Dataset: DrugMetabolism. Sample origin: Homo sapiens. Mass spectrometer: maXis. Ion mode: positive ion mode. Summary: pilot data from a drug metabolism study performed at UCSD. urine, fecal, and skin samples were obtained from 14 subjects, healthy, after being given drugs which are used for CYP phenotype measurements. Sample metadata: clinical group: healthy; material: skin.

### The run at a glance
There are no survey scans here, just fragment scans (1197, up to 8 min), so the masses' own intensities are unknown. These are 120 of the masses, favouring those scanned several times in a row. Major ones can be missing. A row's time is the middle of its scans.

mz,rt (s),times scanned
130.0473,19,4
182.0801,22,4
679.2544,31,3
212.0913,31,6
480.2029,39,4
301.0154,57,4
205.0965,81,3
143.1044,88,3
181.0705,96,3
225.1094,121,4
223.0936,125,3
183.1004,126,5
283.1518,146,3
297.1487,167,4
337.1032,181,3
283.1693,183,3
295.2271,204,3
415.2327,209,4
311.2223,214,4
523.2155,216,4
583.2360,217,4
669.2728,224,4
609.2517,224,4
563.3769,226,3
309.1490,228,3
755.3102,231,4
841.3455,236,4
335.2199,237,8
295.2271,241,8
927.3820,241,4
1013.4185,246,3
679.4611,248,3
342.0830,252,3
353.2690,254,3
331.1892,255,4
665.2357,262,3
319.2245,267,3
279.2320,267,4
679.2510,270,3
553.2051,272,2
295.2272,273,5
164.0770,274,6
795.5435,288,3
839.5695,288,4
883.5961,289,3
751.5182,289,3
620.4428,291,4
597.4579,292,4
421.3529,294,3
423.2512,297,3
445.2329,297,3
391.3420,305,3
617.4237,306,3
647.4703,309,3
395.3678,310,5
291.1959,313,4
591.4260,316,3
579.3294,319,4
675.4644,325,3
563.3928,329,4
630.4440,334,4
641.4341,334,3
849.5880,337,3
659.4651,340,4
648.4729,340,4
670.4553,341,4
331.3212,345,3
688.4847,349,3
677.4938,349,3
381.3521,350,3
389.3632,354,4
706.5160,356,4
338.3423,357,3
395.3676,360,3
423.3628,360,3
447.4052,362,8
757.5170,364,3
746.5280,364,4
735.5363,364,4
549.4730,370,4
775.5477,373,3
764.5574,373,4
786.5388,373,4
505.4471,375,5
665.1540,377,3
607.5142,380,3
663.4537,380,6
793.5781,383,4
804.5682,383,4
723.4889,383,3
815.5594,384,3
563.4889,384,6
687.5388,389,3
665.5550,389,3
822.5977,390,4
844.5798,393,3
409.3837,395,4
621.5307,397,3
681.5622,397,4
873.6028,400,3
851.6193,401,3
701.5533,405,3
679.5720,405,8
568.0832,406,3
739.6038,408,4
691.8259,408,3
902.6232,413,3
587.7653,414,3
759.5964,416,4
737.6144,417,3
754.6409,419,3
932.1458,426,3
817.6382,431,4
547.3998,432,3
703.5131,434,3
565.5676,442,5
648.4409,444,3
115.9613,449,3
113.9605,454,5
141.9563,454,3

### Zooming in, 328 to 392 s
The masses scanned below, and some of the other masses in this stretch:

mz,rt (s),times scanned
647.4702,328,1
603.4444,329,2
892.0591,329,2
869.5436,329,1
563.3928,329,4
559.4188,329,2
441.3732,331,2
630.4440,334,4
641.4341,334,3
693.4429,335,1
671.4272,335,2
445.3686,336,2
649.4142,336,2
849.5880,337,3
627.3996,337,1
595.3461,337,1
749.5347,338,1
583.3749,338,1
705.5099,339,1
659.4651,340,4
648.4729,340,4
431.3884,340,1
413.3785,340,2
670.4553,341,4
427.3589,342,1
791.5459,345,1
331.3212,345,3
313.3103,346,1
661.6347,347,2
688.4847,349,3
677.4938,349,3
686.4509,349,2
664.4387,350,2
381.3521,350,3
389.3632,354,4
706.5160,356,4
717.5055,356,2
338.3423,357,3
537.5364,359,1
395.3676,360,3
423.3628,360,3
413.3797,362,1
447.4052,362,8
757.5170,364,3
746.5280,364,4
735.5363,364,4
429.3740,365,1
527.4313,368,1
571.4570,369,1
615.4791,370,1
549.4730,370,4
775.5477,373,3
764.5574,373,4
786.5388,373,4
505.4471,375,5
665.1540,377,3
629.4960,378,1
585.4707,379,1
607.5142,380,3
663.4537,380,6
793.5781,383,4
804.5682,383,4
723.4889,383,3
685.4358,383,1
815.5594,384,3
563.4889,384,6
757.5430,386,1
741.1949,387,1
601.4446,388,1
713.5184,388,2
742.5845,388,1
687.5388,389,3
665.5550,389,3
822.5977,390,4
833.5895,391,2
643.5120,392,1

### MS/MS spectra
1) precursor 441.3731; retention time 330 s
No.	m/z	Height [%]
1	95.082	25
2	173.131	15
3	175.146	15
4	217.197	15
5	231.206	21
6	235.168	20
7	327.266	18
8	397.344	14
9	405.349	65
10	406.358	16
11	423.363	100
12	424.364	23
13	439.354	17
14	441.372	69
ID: Composition C30H49O2+; not identified further. Confidence 0.99.
Fragment ions:
173.131 C13H17+
175.146 C13H19+
235.168 C15H23O2+
327.266 C23H35O+
397.344 C28H45O+ (C2H4O lost)
405.349 C30H45+ (2 H2O lost)
423.363 C30H47O+ (H2O lost)
441.372 C30H49O2+ (precursor)

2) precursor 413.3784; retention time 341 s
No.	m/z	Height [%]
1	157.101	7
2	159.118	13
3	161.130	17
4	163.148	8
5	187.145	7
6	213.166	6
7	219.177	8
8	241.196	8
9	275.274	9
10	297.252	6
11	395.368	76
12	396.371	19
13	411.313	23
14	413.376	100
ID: Composition C29H49O+; not identified further. Confidence 0.96.
Fragment ions:
157.101 C12H13+
161.130 C12H17+
163.148 C12H19+
241.196 C18H25+
275.274 C20H35+
395.368 C29H47+ (H2O lost)
413.376 C29H49O+ (precursor)

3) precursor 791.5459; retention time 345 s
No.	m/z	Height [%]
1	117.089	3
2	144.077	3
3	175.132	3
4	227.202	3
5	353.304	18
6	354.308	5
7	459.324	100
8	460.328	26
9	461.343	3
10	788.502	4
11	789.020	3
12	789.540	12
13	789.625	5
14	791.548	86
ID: Ion formula probably C47H76NaO8+. This ion alone may not settle the call. Confidence 0.57.

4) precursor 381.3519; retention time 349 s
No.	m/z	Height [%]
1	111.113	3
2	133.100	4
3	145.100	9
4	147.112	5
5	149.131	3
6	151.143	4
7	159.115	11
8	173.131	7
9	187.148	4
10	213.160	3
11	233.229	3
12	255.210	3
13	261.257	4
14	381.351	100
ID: Composition C28H45+; not identified further. Confidence 0.95. Class: Steroids and steroid derivatives.
Fragment ions:
133.100 C10H13+
145.100 C11H13+
149.131 C11H17+
159.115 C12H15+
173.131 C13H17+
187.148 C14H19+
255.210 C19H27+
261.257 C19H33+
381.351 C28H45+ (precursor)

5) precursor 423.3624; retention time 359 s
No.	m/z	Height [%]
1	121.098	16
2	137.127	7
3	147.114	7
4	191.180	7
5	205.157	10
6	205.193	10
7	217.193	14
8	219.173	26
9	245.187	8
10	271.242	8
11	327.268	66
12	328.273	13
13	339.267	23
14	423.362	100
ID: Ion formula probably C30H47O+. Confidence 0.88.
Fragment ions:
191.180 C14H23+
205.157 C14H21O+
205.193 C15H25+
217.193 C16H25+
219.173 C15H23O+
245.187 C17H25O+
271.242 C20H31+
327.268 C23H35O+ (C7H12 lost)
339.267 C24H35O+ (C6H12 lost)
423.362 C30H47O+ (precursor)

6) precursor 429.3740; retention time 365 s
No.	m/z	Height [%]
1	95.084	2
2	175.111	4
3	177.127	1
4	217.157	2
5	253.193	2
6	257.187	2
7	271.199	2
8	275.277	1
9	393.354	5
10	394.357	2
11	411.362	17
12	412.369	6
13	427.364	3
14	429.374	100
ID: Composition C29H49O2+; not identified further. Confidence 1.00.
Fragment ions:
95.084 C7H11+
175.111 C12H15O+
177.127 C12H17O+
217.157 C15H21O+
257.187 C18H25O+
411.362 C29H47O+ (H2O lost)
429.374 C29H49O2+ (precursor)

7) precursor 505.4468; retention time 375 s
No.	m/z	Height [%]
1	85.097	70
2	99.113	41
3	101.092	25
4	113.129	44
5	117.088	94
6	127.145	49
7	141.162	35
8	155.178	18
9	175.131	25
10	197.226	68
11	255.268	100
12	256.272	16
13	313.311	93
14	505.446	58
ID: Ion formula probably C29H61O6+. Confidence 0.55.
Fragment ions:
141.162 C10H21+
155.178 C11H23+
175.131 C9H19O3+
197.226 C14H29+
255.268 C17H35O+
313.311 C20H41O2+
505.446 C29H61O6+ (precursor)
Candidates for C29H60O6 [M+H]+, with the chance of each:
CCCCCCCCCCCCCCOCC(C)OCC(C)OCC(C)OCC(C)OCC(C)O (in silico) (14%)
something else (86%)

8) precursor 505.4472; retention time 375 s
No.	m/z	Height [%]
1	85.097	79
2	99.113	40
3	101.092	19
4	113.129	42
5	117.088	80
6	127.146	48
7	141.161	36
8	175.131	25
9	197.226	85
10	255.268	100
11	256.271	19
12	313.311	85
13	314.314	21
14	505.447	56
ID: Ion formula probably C29H61O6+. Some main peaks are unassigned, so the spectrum may be mixed.

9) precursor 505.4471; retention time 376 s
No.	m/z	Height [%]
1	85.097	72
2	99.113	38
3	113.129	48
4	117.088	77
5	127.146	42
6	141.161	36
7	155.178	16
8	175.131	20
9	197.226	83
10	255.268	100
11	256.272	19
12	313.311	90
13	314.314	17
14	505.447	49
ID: Ion formula probably C29H61O6+. Confidence 0.55.
Fragment ions:
141.161 C10H21+
155.178 C11H23+
175.131 C9H19O3+
197.226 C14H29+
255.268 C17H35O+
313.311 C20H41O2+
505.447 C29H61O6+ (precursor)
Candidates for C29H60O6 [M+H]+, with the chance of each:
CCCCCCCCCCCCCCOCC(C)OCC(C)OCC(C)OCC(C)OCC(C)O (in silico) (14%)
something else (86%)

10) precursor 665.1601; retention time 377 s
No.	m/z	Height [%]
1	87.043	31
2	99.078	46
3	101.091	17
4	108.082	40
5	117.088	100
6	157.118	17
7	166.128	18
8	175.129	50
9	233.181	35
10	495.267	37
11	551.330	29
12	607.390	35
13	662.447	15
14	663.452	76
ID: By mass alone: 87.043 C4H7O2+.

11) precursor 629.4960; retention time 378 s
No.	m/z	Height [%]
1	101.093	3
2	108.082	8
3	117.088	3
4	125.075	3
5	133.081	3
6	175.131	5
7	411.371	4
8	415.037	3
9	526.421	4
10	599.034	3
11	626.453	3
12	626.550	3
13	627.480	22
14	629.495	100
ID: By mass alone: 108.082 C7H10N+.

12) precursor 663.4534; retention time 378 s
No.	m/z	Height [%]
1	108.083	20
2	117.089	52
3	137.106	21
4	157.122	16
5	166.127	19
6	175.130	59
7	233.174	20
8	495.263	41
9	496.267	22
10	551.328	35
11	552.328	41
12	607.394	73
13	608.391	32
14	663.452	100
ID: C42H64O4P+; most likely C42H63O4P as [M+H]+. No structure assigned. A better scan would help confirm this. Confidence 0.74.
Fragment ions:
495.263 C30H40O4P+
551.328 C34H48O4P+
607.394 C38H56O4P+ (C4H8 lost)
663.452 C42H64O4P+ (precursor)
Candidates for C42H63O4P [M+H]+, with the chance of each:
Tris(2,4-di-tert-butylphenyl)phosphate, CC(C)(C)c1ccc(OP(=O)(Oc2ccc(C(C)(C)C)cc2C(C)(C)C)Oc2ccc(C(C)(C)C)cc2C(C)(C)C)c(C(C)(C)C)c1 (22%)
tris(2,5-ditert-butylphenyl) phosphate, CC(C)(C)c1ccc(C(C)(C)C)c(OP(=O)(Oc2cc(C(C)(C)C)ccc2C(C)(C)C)Oc2cc(C(C)(C)C)ccc2C(C)(C)C)c1 (3%)
something else (75%)

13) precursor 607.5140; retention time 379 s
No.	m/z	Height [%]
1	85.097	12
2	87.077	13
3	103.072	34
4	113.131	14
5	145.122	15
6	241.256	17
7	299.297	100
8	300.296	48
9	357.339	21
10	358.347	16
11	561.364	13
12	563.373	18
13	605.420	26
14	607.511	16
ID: By mass alone: 113.131 C8H17+.

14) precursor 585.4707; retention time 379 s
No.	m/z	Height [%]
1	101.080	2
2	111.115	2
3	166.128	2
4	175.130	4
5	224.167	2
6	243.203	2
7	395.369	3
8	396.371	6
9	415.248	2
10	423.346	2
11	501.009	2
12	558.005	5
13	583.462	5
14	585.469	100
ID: Composition C32H66NaO7+; not identified further. This ion alone may not settle the call.

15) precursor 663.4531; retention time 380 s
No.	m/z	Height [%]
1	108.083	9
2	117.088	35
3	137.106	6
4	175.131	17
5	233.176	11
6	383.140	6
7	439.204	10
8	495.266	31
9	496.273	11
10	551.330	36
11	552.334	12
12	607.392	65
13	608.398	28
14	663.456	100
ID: Tentatively Tris(2,4-di-tert-butylphenyl)phosphate, CC(C)(C)c1ccc(OP(=O)(Oc2ccc(C(C)(C)C)cc2C(C)(C)C)Oc2ccc(C(C)(C)C)cc2C(C)(C)C)c(C(C)(C)C)c1 (C42H63O4P, [M+H]+). Confidence 0.55.
Fragment ions:
383.140 C22H24O4P+
439.204 C26H32O4P+
495.266 C30H40O4P+
551.330 C34H48O4P+
607.392 C38H56O4P+ (C4H8 lost)
663.456 C42H64O4P+ (precursor)
Candidates for C42H63O4P [M+H]+, with the chance of each:
Tris(2,4-di-tert-butylphenyl)phosphate, CC(C)(C)c1ccc(OP(=O)(Oc2ccc(C(C)(C)C)cc2C(C)(C)C)Oc2ccc(C(C)(C)C)cc2C(C)(C)C)c(C(C)(C)C)c1 (55%)
tris(2,5-ditert-butylphenyl) phosphate, CC(C)(C)c1ccc(C(C)(C)C)c(OP(=O)(Oc2cc(C(C)(C)C)ccc2C(C)(C)C)Oc2cc(C(C)(C)C)ccc2C(C)(C)C)c1 (4%)
tris(3,4-ditert-butylphenyl) phosphate, CC(C)(C)c1ccc(OP(=O)(Oc2ccc(C(C)(C)C)c(C(C)(C)C)c2)Oc2ccc(C(C)(C)C)c(C(C)(C)C)c2)cc1C(C)(C)C (3%)
something else (38%)

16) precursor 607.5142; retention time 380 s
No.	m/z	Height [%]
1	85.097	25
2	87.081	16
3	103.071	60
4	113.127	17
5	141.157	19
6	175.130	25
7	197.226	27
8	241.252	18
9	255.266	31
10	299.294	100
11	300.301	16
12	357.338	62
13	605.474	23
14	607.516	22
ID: Ion formula probably C34H71O8+.

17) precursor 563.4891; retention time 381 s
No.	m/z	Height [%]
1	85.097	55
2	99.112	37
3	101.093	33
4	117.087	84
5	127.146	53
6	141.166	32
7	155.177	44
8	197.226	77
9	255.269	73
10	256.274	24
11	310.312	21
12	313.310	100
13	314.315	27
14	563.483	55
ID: C32H67O7+; most likely C32H66O7 as [M+H]+. No structure assigned. Some main peaks are unassigned, so the spectrum may be mixed.

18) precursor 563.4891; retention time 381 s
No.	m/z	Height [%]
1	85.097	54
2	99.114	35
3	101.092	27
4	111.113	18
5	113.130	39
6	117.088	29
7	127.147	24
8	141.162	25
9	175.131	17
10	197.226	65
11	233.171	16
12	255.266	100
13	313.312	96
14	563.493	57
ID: By mass alone: 141.162 C10H21+, 127.147 C9H19+.

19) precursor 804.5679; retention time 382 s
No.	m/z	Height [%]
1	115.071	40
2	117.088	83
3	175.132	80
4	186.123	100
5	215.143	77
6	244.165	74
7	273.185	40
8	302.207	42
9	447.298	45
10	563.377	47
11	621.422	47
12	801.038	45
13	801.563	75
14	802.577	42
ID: Ion formula probably C45H79N3O7P+. This ion alone may not settle the call. Confidence 0.51.
Fragment ions:
175.132 C9H19O3+
186.123 C8H16N3O2+
215.143 C15H19O+
244.165 C11H22N3O3+
273.185 C18H25O2+
302.207 C14H28N3O4+
563.377 C28H56N2O7P+
621.422 C36H62O6P+

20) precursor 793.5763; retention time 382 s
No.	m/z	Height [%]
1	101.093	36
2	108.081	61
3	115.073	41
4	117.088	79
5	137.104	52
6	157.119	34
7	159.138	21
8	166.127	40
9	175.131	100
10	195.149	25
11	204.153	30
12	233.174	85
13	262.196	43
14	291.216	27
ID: Ion formula probably C46H82O8P+. This ion alone may not settle the call. Some main peaks are unassigned, so the spectrum may be mixed.

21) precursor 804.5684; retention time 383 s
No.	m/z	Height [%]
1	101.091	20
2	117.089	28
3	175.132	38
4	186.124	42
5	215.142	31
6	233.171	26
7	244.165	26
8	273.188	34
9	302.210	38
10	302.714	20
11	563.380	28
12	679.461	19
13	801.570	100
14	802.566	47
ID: Ion formula probably C45H79N3O7P+. This ion alone may not settle the call. Confidence 0.55.
Fragment ions:
175.132 C9H19O3+
186.124 C8H16N3O2+
215.142 C15H19O+
244.165 C11H22N3O3+
302.210 C19H28NO2+
679.461 C39H68O7P+

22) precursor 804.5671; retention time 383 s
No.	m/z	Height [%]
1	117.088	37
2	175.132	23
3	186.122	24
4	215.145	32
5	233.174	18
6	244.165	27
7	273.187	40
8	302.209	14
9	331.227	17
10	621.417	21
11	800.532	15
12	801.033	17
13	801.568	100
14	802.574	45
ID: Ion formula probably C45H79N3O7P+. This ion alone may not settle the call.

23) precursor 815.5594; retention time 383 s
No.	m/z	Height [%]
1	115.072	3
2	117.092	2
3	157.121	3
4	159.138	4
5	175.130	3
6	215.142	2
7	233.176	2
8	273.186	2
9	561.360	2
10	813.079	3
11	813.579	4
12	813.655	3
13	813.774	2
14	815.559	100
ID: Ion formula probably C46H81NaO8P+. This ion alone may not settle the call.

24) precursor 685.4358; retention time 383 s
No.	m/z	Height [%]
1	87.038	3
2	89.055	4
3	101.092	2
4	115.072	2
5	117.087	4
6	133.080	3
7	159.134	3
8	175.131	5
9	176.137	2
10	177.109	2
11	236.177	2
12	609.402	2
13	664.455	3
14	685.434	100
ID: Appears at about the same time as scan 15, and together they fit one molecule, C42H63O4P, as [M+H]+ there and [M+Na]+ here. That would make the ion C42H63NaO4P+.

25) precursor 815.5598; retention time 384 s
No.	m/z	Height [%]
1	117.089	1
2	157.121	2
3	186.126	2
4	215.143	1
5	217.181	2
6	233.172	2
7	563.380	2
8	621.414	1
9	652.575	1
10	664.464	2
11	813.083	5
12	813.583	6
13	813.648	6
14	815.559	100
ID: Ion formula probably C46H81NaO8P+. This ion alone may not settle the call.

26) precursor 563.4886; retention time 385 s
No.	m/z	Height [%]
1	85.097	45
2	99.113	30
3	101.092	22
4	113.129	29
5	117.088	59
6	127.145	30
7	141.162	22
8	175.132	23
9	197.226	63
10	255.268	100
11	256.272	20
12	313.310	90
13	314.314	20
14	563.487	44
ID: C32H67O7+; most likely C32H66O7 as [M+H]+. No structure assigned. Confidence 0.93. Class: Organooxygen compounds.
Fragment ions:
141.162 C10H21+
175.132 C9H19O3+
197.226 C14H29+
255.268 C17H35O+
313.310 C20H41O2+
563.487 C32H67O7+ (precursor)
Candidates for C32H66O7 [M+H]+, with the chance of each:
CCCCCCCCCCCCCCOCC(C)OCC(C)OCC(C)OCC(C)OCC(C)OCC(C)O (in silico) (19%)
something else (81%)

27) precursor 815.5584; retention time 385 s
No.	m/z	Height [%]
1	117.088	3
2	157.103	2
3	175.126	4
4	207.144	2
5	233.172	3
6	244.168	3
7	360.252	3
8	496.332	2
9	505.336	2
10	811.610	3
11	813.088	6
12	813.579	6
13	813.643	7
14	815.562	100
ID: Ion formula probably C46H81NaO8P+. This ion alone may not settle the call.

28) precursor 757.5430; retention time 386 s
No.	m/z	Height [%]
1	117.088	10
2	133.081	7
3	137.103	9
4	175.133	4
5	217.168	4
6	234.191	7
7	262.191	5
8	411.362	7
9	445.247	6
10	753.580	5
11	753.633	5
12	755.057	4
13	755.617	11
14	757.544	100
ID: Ion formula probably C40H78NaO11+. This ion alone may not settle the call.

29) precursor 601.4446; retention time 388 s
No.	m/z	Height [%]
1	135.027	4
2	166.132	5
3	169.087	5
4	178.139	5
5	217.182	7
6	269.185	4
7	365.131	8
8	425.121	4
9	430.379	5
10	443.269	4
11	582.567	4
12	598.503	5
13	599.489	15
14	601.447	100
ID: Appears at about the same time as scan 17, and the two masses fit one molecule, C32H66O7, as [M+H]+ there and [M+K]+ here. The ion is then C32H66KO7+.

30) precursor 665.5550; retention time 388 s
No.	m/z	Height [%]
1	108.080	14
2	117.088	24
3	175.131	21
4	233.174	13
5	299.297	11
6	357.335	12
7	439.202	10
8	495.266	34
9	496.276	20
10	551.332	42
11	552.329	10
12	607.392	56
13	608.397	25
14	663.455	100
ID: Ion formula probably C37H77O9+. Some main peaks are unassigned, so the spectrum may be mixed.

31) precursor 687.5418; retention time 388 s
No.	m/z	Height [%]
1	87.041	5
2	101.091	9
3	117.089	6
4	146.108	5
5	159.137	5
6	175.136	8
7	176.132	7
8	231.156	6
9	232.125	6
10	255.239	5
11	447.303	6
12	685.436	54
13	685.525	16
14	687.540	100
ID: Ion formula probably C37H76NaO9+. This ion alone may not settle the call.

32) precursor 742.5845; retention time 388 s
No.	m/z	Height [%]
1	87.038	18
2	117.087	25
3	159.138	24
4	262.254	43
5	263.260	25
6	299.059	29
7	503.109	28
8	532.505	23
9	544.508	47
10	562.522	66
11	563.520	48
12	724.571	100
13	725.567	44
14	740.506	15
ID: Likely the lipid HexCer 36:2;O3 (C42H79NO9, [M+H]+). Confidence 0.74.
Fragment ions:
159.138 C9H19O2+
262.254 C18H32N+
532.505 C35H66NO2+
544.508 C36H66NO2+
562.522 C36H68NO3+
563.520 C40H67O+
724.571 C42H78NO8+ (H2O lost)

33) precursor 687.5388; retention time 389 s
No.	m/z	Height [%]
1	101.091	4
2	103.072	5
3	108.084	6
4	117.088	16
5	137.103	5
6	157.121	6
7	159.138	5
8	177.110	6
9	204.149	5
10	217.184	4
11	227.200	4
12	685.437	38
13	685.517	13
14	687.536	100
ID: Ion formula probably C37H76NaO9+. This ion alone may not settle the call.

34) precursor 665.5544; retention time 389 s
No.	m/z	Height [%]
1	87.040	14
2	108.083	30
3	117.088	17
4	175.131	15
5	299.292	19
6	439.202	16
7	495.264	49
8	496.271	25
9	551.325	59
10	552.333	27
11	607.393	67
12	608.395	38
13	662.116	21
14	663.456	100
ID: Ion formula probably C37H77O9+. Some main peaks are unassigned, so the spectrum may be mixed.

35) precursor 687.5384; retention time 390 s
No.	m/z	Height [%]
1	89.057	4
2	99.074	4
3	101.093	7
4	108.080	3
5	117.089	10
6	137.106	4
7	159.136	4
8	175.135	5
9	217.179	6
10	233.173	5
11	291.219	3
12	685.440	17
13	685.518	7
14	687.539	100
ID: Ion formula probably C37H76NaO9+. This ion alone may not settle the call.

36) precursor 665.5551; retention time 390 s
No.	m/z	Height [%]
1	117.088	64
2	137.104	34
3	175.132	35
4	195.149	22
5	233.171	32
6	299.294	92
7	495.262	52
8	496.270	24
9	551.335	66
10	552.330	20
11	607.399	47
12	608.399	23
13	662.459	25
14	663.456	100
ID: Ion formula probably C37H77O9+. Some main peaks are unassigned, so the spectrum may be mixed.

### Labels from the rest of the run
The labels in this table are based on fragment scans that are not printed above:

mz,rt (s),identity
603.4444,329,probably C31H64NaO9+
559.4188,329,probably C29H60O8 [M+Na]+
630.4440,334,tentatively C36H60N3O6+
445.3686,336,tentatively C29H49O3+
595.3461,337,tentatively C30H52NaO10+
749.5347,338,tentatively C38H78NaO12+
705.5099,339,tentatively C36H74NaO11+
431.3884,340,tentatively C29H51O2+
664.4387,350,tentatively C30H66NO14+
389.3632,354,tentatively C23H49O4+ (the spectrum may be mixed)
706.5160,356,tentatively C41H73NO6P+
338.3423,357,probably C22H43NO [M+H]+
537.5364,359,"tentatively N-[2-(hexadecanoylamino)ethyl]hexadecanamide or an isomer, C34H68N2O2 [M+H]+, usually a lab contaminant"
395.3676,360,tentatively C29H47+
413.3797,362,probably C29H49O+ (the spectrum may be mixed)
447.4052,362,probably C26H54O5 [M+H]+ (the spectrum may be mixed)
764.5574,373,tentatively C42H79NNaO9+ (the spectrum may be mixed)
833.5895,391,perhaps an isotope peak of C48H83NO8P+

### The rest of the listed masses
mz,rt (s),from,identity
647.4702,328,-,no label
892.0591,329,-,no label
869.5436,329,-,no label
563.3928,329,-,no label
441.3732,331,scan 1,C30H49O2+
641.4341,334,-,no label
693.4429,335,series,"likely a PEG-type polymer or detergent, in a series with steps of C2H4O"
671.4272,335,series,"likely a PEG-type polymer or detergent, in a series with steps of C2H4O"
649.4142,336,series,"likely a PEG-type polymer or detergent, in a series with steps of C2H4O"
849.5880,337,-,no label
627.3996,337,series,"likely a PEG-type polymer or detergent, in a series with steps of C2H4O"
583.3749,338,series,"likely a PEG-type polymer or detergent, in a series with steps of C2H4O"
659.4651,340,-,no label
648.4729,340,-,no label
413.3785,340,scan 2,C29H49O+
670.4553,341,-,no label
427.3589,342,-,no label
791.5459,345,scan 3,tentatively C47H76NaO8+
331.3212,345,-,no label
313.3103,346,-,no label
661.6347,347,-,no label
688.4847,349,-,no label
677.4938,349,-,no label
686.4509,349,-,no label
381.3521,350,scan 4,C28H45+
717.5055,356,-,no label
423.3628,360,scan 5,tentatively C30H47O+
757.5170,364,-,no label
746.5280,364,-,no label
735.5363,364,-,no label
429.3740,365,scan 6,C29H49O2+
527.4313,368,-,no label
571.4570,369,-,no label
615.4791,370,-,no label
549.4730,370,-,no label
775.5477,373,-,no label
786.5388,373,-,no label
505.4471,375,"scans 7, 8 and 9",tentatively C29H61O6+
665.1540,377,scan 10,no label
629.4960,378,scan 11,no label
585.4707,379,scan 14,probably C32H66NaO7+
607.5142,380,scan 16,tentatively C34H71O8+
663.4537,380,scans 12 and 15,"tentatively Tris(2,4-di-tert-butylphenyl)phosphate, C42H63O4P [M+H]+, usually a lab contaminant"
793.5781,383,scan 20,tentatively C46H82O8P+ (the spectrum may be mixed)
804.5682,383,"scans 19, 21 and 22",tentatively C45H79N3O7P+
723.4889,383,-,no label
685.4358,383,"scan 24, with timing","probably [M+Na]+ of the molecule that gives 663.4537 (tentatively Tris(2,4-di-tert-butylphenyl)phosphate), usually a lab contaminant"
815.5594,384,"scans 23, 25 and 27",tentatively C46H81NaO8P+
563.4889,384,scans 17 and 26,probably C32H66O7 [M+H]+ (the spectrum may be mixed)
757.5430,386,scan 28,tentatively C40H78NaO11+
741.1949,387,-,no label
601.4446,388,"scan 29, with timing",probably [M+K]+ of the molecule that gives 563.4889 (C32H66O7)
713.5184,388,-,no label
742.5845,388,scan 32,"likely HexCer 36:2;O3, C42H79NO9 [M+H]+"
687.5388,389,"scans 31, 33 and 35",tentatively C37H76NaO9+
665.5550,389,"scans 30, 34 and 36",tentatively C37H77O9+ (the spectrum may be mixed)
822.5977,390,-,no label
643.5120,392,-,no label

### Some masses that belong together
- At 380 s, 2 masses probably come from one molecule, tentatively Tris(2,4-di-tert-butylphenyl)phosphate (C42H63O4P), usually a lab contaminant: 663.4537 [M+H]+ and 685.4358 [M+Na]+.
- At 384 s, 2 masses probably come from one molecule, C32H66O7: 563.4889 [M+H]+ and 601.4446 [M+K]+.